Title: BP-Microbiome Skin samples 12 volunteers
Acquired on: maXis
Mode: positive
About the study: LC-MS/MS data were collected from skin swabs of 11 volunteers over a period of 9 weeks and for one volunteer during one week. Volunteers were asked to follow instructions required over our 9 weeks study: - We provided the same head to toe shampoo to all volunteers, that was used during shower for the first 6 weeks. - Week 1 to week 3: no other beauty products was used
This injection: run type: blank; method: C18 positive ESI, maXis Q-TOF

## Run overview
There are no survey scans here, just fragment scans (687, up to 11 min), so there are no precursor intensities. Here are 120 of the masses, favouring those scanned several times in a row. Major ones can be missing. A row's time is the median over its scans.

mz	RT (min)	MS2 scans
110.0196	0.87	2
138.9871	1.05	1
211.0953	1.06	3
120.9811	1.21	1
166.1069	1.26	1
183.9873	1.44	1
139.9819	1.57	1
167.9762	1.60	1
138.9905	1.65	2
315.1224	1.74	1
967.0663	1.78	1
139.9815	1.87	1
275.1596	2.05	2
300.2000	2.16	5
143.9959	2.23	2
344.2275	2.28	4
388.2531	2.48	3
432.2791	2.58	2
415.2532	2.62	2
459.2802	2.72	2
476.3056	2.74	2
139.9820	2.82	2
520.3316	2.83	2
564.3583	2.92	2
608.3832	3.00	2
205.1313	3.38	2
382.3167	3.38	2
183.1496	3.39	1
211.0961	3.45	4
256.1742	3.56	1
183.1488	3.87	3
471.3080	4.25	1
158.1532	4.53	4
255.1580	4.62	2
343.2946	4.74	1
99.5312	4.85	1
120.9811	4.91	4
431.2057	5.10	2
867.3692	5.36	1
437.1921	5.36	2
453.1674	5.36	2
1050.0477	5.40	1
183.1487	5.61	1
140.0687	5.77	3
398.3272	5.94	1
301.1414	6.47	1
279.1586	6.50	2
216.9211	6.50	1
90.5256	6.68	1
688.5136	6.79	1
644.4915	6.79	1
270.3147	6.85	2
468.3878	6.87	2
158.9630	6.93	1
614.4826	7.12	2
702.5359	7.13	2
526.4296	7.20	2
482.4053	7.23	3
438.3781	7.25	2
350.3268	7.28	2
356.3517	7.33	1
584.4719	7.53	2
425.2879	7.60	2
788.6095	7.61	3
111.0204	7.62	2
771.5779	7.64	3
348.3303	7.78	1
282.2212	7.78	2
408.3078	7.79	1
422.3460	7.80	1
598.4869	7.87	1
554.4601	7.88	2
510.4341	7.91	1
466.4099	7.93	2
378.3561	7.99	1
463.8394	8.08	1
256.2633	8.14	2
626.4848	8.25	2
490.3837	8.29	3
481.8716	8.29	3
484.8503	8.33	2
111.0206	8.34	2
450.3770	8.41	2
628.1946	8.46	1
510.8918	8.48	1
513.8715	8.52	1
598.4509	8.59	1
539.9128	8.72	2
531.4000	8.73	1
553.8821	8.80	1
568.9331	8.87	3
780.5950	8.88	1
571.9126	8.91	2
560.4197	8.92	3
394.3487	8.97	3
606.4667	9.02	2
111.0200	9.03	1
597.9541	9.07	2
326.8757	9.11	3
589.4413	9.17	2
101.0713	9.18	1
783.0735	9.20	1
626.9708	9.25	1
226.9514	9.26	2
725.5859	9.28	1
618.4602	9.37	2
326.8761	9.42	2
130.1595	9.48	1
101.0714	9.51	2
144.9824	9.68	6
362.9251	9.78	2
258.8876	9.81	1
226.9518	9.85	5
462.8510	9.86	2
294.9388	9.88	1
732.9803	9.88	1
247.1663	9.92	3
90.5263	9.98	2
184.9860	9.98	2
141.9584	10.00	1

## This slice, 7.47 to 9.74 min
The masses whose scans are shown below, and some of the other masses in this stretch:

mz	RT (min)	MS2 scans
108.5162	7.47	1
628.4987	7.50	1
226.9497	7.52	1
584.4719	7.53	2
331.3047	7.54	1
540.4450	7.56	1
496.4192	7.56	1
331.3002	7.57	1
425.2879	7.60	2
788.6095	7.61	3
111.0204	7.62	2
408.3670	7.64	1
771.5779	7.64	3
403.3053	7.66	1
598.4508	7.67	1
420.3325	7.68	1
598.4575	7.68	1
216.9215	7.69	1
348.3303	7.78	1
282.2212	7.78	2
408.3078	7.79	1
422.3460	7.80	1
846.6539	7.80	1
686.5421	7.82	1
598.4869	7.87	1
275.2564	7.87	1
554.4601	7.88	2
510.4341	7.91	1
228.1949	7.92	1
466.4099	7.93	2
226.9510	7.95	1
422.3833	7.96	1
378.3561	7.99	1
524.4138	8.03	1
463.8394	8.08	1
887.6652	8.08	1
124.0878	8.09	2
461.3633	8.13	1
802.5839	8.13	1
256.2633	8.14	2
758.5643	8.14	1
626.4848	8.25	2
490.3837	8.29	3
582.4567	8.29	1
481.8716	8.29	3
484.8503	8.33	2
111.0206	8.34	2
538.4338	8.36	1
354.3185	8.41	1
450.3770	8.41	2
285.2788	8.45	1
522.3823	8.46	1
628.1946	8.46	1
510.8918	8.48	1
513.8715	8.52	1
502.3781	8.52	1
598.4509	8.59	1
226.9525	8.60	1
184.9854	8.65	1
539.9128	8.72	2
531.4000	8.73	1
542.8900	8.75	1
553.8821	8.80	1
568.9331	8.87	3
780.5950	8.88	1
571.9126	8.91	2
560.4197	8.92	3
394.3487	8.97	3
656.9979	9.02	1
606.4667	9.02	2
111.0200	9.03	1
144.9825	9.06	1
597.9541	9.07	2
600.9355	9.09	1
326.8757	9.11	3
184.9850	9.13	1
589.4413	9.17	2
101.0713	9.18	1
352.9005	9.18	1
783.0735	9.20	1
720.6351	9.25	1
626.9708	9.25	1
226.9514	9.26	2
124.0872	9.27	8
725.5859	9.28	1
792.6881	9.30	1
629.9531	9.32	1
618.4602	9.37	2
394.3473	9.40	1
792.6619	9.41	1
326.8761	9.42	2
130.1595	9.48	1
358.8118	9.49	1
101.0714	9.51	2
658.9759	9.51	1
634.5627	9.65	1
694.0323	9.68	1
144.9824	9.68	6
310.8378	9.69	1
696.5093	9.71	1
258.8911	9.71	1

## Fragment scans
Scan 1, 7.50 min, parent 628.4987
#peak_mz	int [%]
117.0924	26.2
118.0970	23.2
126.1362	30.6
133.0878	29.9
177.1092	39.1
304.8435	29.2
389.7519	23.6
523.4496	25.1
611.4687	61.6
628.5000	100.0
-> Tentative composition C32H70NO10+.

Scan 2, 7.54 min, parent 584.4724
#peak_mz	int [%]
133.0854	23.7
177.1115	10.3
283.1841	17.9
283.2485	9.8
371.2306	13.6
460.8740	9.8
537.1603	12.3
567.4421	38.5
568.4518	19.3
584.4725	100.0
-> Tentative composition C30H66NO9+.

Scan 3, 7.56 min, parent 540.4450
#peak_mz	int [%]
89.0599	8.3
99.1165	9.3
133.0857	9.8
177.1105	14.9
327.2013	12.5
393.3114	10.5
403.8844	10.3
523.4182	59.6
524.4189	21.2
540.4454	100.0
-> Tentative composition C28H62NO8+. (p = 0.58).
Peak assignments:
- 99.1165 C7H15+
- 327.2013 C14H31O8+
- 523.4182 C28H59O8+ (NH3 lost)
- 540.4454 precursor

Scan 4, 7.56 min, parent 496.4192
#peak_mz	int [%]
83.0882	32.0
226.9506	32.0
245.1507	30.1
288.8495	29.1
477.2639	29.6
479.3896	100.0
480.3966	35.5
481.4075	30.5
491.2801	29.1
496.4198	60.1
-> Tentative composition C26H58NO7+. This scan alone may not settle the call. Much of the strong signal is not assigned to this ion.

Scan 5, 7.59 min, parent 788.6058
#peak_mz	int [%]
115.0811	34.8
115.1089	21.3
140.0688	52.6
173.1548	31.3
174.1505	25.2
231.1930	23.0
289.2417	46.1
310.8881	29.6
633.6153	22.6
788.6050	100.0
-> Fragments with one fitting formula: 173.1548 C10H21O2+.

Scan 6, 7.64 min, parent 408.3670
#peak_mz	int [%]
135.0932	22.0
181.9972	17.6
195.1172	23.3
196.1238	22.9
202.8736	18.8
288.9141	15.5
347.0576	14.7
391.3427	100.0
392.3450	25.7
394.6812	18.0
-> Tentative composition C22H50NO5+. This scan alone may not settle the call. Much of the strong signal is not assigned to this ion.

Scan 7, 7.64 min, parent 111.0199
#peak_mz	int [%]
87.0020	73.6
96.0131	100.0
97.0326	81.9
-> Tentative composition C2H8O3P+. This scan alone may not settle the call. Much of the strong signal is not assigned to this ion.

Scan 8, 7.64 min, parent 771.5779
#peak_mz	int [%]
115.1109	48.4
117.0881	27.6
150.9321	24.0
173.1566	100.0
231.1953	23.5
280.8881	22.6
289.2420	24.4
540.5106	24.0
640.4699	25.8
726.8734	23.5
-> The ion is C40H83O13+. This scan alone may not settle the call. Much of the strong signal is not assigned to this ion.

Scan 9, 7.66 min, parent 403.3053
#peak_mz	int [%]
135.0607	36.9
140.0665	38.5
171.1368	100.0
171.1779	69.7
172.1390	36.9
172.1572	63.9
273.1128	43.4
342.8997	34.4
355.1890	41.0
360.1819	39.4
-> Tentative composition C22H43O6+. This scan alone may not settle the call. Much of the strong signal is not assigned to this ion.

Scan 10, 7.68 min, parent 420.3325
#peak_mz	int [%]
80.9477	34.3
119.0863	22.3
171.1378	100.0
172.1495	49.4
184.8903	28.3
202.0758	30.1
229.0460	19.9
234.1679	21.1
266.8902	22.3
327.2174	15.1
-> Tentative composition C22H46NO6+. This scan alone may not settle the call. Much of the strong signal is not assigned to this ion.

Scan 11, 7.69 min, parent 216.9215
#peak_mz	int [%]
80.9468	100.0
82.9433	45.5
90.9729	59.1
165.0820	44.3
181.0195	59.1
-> Tentative composition C5H4Cl3O3+. Much of the strong signal is not assigned to this ion.

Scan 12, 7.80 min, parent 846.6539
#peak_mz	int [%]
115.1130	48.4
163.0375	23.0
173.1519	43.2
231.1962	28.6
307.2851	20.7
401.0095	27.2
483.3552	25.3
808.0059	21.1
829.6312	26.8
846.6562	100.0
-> Mass differences fit NH3 to 829.6312. Fragments with one fitting formula: 115.1130 C7H15O+.

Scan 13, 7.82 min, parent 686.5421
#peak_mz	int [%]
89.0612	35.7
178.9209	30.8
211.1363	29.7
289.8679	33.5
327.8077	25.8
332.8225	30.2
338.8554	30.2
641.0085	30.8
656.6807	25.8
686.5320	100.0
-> Tentative composition C35H76NO11+. This scan alone may not settle the call. Much of the strong signal is not assigned to this ion.

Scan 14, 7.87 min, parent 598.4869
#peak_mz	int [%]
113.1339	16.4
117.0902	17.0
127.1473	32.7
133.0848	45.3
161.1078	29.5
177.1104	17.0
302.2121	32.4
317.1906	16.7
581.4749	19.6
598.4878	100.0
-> Tentative composition C31H68NO9+. This scan alone may not settle the call.

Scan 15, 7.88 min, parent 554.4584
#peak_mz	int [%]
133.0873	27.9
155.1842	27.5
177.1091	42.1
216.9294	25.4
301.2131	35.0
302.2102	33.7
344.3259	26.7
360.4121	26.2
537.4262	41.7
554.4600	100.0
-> Tentative composition C29H64NO8+. This scan alone may not settle the call. Much of the strong signal is not assigned to this ion.

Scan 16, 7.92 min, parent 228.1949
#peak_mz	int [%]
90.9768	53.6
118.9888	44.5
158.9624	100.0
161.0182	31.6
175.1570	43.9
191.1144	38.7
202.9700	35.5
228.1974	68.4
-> Tentative composition C13H26NO2+. This scan alone may not settle the call. Much of the strong signal is not assigned to this ion.

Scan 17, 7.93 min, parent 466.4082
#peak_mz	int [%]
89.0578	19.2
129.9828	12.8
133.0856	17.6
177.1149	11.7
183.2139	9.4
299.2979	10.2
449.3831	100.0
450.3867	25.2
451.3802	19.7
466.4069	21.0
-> Likely formula C25H52O6 ([M+NH4]+, ion C25H56NO6+). This scan alone may not settle the call. (p = 0.75).
Peak assignments:
- 449.3831 C25H53O6+ (NH3 lost)
- 466.4069 precursor
Structure candidates for C25H52O6 [M+NH4]+, most likely first:
- CCCCCCCCCCCCCCCOCCOCCOCCOCCOCCO: 0.35
- CC(C)CCCC(C)CCCC(C)CCOCCOCCOCCOCCOCCO: 0.03
- something else: 0.62

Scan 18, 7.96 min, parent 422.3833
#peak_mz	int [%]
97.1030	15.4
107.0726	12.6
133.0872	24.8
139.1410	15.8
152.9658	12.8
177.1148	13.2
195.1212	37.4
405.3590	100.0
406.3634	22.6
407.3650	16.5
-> Tentative composition C23H52NO5+. (p = 0.58).
Peak assignments:
- 195.1212 C8H19O5+
- 405.3590 C23H49O5+ (NH3 lost)
Structure candidates for C23H48O5 [M+NH4]+, most likely first:
- 2-[2-[2-(2-pentadecoxyethoxy)ethoxy]ethoxy]ethanol, CCCCCCCCCCCCCCCOCCOCCOCCOCCO: 0.38
- something else: 0.62

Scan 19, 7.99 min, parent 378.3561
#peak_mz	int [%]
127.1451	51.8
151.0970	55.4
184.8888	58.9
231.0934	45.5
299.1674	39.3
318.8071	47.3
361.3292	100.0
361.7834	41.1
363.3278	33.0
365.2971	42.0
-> Tentative composition C21H48NO4+. This scan alone may not settle the call. Much of the strong signal is not assigned to this ion.

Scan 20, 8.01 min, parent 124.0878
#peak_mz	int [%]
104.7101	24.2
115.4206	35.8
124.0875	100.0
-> The ion is C6H10N3+. This scan alone may not settle the call.

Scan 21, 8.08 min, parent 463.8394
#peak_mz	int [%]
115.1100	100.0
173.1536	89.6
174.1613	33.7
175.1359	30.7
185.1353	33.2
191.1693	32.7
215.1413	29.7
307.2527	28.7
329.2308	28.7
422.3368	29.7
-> Fragments with one fitting formula: 174.1613 C8H20N3O+.

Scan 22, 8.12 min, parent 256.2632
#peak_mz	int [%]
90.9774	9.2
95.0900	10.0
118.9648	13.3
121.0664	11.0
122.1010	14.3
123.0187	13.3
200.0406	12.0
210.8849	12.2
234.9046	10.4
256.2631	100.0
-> Tentative composition C16H34NO+. This scan alone may not settle the call.

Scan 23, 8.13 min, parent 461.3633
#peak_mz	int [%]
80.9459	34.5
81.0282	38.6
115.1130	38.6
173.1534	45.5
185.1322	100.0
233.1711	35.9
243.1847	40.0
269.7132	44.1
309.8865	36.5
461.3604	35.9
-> Tentative composition C29H49O4+. Much of the strong signal is not assigned to this ion.

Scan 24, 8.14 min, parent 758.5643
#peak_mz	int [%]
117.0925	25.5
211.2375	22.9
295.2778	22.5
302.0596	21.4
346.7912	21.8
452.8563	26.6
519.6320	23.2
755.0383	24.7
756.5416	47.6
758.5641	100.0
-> Not annotated.

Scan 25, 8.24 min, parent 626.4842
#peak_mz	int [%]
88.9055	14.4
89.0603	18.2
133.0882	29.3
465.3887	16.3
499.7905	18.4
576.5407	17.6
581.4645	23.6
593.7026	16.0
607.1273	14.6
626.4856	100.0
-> Mass differences fit CH3NO to 581.4645. Fragments with one fitting formula: 89.0603 C4H9O2+.

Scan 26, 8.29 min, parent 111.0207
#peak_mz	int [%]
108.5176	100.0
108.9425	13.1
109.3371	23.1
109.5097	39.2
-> Tentative composition C2H8O3P+. This scan alone may not settle the call. Much of the strong signal is not assigned to this ion.

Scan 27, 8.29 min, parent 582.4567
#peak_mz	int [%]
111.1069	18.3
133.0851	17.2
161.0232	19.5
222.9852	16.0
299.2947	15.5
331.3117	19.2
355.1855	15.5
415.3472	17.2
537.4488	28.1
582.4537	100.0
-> Tentative composition C30H64NO9+. This spectrum alone may not be enough to confirm it.

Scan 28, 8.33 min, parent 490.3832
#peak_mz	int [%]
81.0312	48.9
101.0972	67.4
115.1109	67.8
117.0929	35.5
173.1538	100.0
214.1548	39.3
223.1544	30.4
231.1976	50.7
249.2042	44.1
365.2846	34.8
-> Fragments with one fitting formula: 101.0972 C6H13O+.

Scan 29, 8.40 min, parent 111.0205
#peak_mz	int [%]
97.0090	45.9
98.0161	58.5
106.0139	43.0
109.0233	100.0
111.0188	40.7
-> Tentative composition C2H8O3P+. Much of the strong signal is not assigned to this ion.

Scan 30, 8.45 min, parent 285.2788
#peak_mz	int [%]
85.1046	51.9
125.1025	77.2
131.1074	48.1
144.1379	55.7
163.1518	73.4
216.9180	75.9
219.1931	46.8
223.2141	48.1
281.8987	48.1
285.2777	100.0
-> Tentative composition C18H37O2+. This scan alone may not settle the call. Much of the strong signal is not assigned to this ion.

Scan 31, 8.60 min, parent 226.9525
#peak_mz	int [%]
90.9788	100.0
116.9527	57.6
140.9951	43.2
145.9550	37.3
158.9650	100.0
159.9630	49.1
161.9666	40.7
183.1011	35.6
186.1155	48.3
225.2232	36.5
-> Likely salt cluster ion. This scan alone may not settle the call. (p = 0.78)

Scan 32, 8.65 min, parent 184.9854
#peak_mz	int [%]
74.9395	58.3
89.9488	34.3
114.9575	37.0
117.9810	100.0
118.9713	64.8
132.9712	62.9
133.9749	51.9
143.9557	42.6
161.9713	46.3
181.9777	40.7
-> Likely inorganic or metal-containing ion. This scan alone may not settle the call. (p = 0.78)

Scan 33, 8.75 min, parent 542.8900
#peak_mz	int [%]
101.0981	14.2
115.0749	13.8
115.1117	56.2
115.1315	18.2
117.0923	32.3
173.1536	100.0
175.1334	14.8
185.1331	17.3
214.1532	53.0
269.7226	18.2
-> Fragments with one fitting formula: 117.0923 C6H13O2+.

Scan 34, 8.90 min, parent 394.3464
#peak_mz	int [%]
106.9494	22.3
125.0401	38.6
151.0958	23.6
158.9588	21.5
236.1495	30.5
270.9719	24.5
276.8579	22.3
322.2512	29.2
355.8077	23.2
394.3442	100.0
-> Tentative composition C28H44N+. This spectrum alone may not be enough to confirm it. Much of the strong signal is not assigned to this ion.

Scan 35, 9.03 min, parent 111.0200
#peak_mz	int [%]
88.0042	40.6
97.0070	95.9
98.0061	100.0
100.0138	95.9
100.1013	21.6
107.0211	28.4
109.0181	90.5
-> Tentative composition C2H8O3P+. This scan alone may not settle the call. Much of the strong signal is not assigned to this ion.

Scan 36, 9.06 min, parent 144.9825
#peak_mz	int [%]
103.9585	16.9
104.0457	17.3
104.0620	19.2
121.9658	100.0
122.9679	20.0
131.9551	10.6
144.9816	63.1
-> Tentative composition C5H2N2NaS+. This scan alone may not settle the call. Much of the strong signal is not assigned to this ion.

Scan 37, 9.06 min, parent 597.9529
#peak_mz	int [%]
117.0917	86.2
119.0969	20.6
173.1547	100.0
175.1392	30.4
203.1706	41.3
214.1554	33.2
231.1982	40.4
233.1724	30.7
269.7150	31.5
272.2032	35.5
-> Fragments with one fitting formula: 173.1547 C10H21O2+.

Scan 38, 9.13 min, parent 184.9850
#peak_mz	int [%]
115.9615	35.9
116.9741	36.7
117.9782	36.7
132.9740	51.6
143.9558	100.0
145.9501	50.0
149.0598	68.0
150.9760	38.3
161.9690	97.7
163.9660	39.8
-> Likely inorganic or metal-containing ion. This scan alone may not settle the call. (p = 0.78)

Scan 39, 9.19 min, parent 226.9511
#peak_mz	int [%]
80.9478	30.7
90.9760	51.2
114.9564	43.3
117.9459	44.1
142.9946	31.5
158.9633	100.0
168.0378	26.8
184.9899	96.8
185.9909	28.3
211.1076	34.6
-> Likely salt cluster ion. This scan alone may not settle the call. (p = 0.78)

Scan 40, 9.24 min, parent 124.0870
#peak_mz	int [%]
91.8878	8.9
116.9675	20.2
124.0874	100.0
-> The ion is C6H10N3+. This scan alone may not settle the call.

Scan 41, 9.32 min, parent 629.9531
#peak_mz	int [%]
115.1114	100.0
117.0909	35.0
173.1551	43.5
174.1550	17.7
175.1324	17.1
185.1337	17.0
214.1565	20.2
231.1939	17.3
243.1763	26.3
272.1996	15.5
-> Unassigned.

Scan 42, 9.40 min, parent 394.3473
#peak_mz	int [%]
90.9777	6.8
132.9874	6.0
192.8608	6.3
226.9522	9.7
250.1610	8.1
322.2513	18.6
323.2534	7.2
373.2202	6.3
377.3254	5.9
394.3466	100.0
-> The ion is C28H44N+. This scan alone may not settle the call.

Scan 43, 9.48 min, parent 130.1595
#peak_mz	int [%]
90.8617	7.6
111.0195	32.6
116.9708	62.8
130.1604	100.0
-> The ion is C8H20N+. This scan alone may not settle the call.

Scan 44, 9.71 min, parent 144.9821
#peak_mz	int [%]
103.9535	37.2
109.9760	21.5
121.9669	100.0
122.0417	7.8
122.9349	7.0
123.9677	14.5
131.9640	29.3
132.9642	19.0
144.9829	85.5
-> Likely inorganic or metal-containing ion. (p = 0.80)

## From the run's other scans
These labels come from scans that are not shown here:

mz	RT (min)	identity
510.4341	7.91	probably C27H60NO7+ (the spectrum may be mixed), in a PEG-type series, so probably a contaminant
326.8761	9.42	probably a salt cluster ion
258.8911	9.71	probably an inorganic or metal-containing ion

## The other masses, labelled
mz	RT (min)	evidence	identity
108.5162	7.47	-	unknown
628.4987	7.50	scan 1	tentatively C32H70NO10+
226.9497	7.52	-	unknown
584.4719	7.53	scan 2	tentatively C30H66NO9+
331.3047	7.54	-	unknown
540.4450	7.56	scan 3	tentatively C28H62NO8+
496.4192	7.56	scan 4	tentatively C26H58NO7+ (the spectrum may be mixed)
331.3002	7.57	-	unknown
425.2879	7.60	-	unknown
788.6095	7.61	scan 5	unknown
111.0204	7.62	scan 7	tentatively C2H8O3P+ (the spectrum may be mixed)
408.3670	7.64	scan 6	tentatively C22H50NO5+ (the spectrum may be mixed)
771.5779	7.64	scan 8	probably C40H83O13+ (the spectrum may be mixed)
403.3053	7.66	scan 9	tentatively C22H43O6+ (the spectrum may be mixed)
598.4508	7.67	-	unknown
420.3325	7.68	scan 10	tentatively C22H46NO6+ (the spectrum may be mixed)
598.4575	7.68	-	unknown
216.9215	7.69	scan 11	tentatively C5H4Cl3O3+ (the spectrum may be mixed)
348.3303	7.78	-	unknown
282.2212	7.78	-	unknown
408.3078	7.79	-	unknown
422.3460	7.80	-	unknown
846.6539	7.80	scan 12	unknown
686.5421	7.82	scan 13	tentatively C35H76NO11+ (the spectrum may be mixed)
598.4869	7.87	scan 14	tentatively C31H68NO9+, in a PEG-type series, so probably a contaminant
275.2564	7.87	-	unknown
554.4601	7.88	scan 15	tentatively C29H64NO8+ (the spectrum may be mixed), in a PEG-type series, so probably a contaminant
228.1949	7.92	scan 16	tentatively C13H26NO2+ (the spectrum may be mixed)
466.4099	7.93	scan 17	probably C25H52O6 [M+NH4]+, in a PEG-type series, so probably a contaminant
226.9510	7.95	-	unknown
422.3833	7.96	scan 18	tentatively C23H52NO5+, in a PEG-type series, so probably a contaminant
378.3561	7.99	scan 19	tentatively C21H48NO4+ (the spectrum may be mixed), in a PEG-type series, so probably a contaminant
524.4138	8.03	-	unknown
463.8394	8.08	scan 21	unknown
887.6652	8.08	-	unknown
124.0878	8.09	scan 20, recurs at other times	probably C6H10N3+ (perhaps background, or a peak's tail)
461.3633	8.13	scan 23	tentatively C29H49O4+ (the spectrum may be mixed)
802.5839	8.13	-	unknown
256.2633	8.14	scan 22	tentatively C16H34NO+
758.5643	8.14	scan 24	unknown
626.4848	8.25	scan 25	unknown
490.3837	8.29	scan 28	unknown
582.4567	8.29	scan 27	tentatively C30H64NO9+
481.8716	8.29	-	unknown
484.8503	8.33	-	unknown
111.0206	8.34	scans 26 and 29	tentatively C2H8O3P+ (the spectrum may be mixed)
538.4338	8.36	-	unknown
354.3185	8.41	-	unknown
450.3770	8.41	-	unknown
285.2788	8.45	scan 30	tentatively C18H37O2+ (the spectrum may be mixed)
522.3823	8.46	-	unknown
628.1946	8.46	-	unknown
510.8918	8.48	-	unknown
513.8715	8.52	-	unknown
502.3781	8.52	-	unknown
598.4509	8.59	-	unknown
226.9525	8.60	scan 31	probably a salt cluster ion
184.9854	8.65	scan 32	probably an inorganic or metal-containing ion
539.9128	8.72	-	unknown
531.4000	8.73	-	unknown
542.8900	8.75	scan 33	unknown
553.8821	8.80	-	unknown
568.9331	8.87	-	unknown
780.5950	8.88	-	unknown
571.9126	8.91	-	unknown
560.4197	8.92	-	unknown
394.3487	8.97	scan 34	tentatively C28H44N+ (the spectrum may be mixed)
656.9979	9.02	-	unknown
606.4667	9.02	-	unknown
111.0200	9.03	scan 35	tentatively C2H8O3P+ (the spectrum may be mixed)
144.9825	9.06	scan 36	tentatively C5H2N2NaS+ (the spectrum may be mixed)
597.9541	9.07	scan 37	unknown
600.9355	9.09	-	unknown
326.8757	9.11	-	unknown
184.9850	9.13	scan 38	probably an inorganic or metal-containing ion
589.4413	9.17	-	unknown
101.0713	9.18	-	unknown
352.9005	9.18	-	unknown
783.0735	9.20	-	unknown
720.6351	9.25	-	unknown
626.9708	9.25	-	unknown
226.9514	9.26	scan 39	probably a salt cluster ion
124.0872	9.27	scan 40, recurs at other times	probably C6H10N3+ (perhaps background, or a peak's tail)
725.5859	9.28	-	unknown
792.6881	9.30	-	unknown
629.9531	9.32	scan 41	unknown
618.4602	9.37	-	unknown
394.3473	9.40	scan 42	probably C28H44N+
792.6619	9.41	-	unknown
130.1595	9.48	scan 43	probably C8H20N+
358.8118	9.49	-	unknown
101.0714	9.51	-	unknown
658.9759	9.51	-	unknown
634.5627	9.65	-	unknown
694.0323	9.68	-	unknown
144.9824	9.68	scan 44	probably an inorganic or metal-containing ion
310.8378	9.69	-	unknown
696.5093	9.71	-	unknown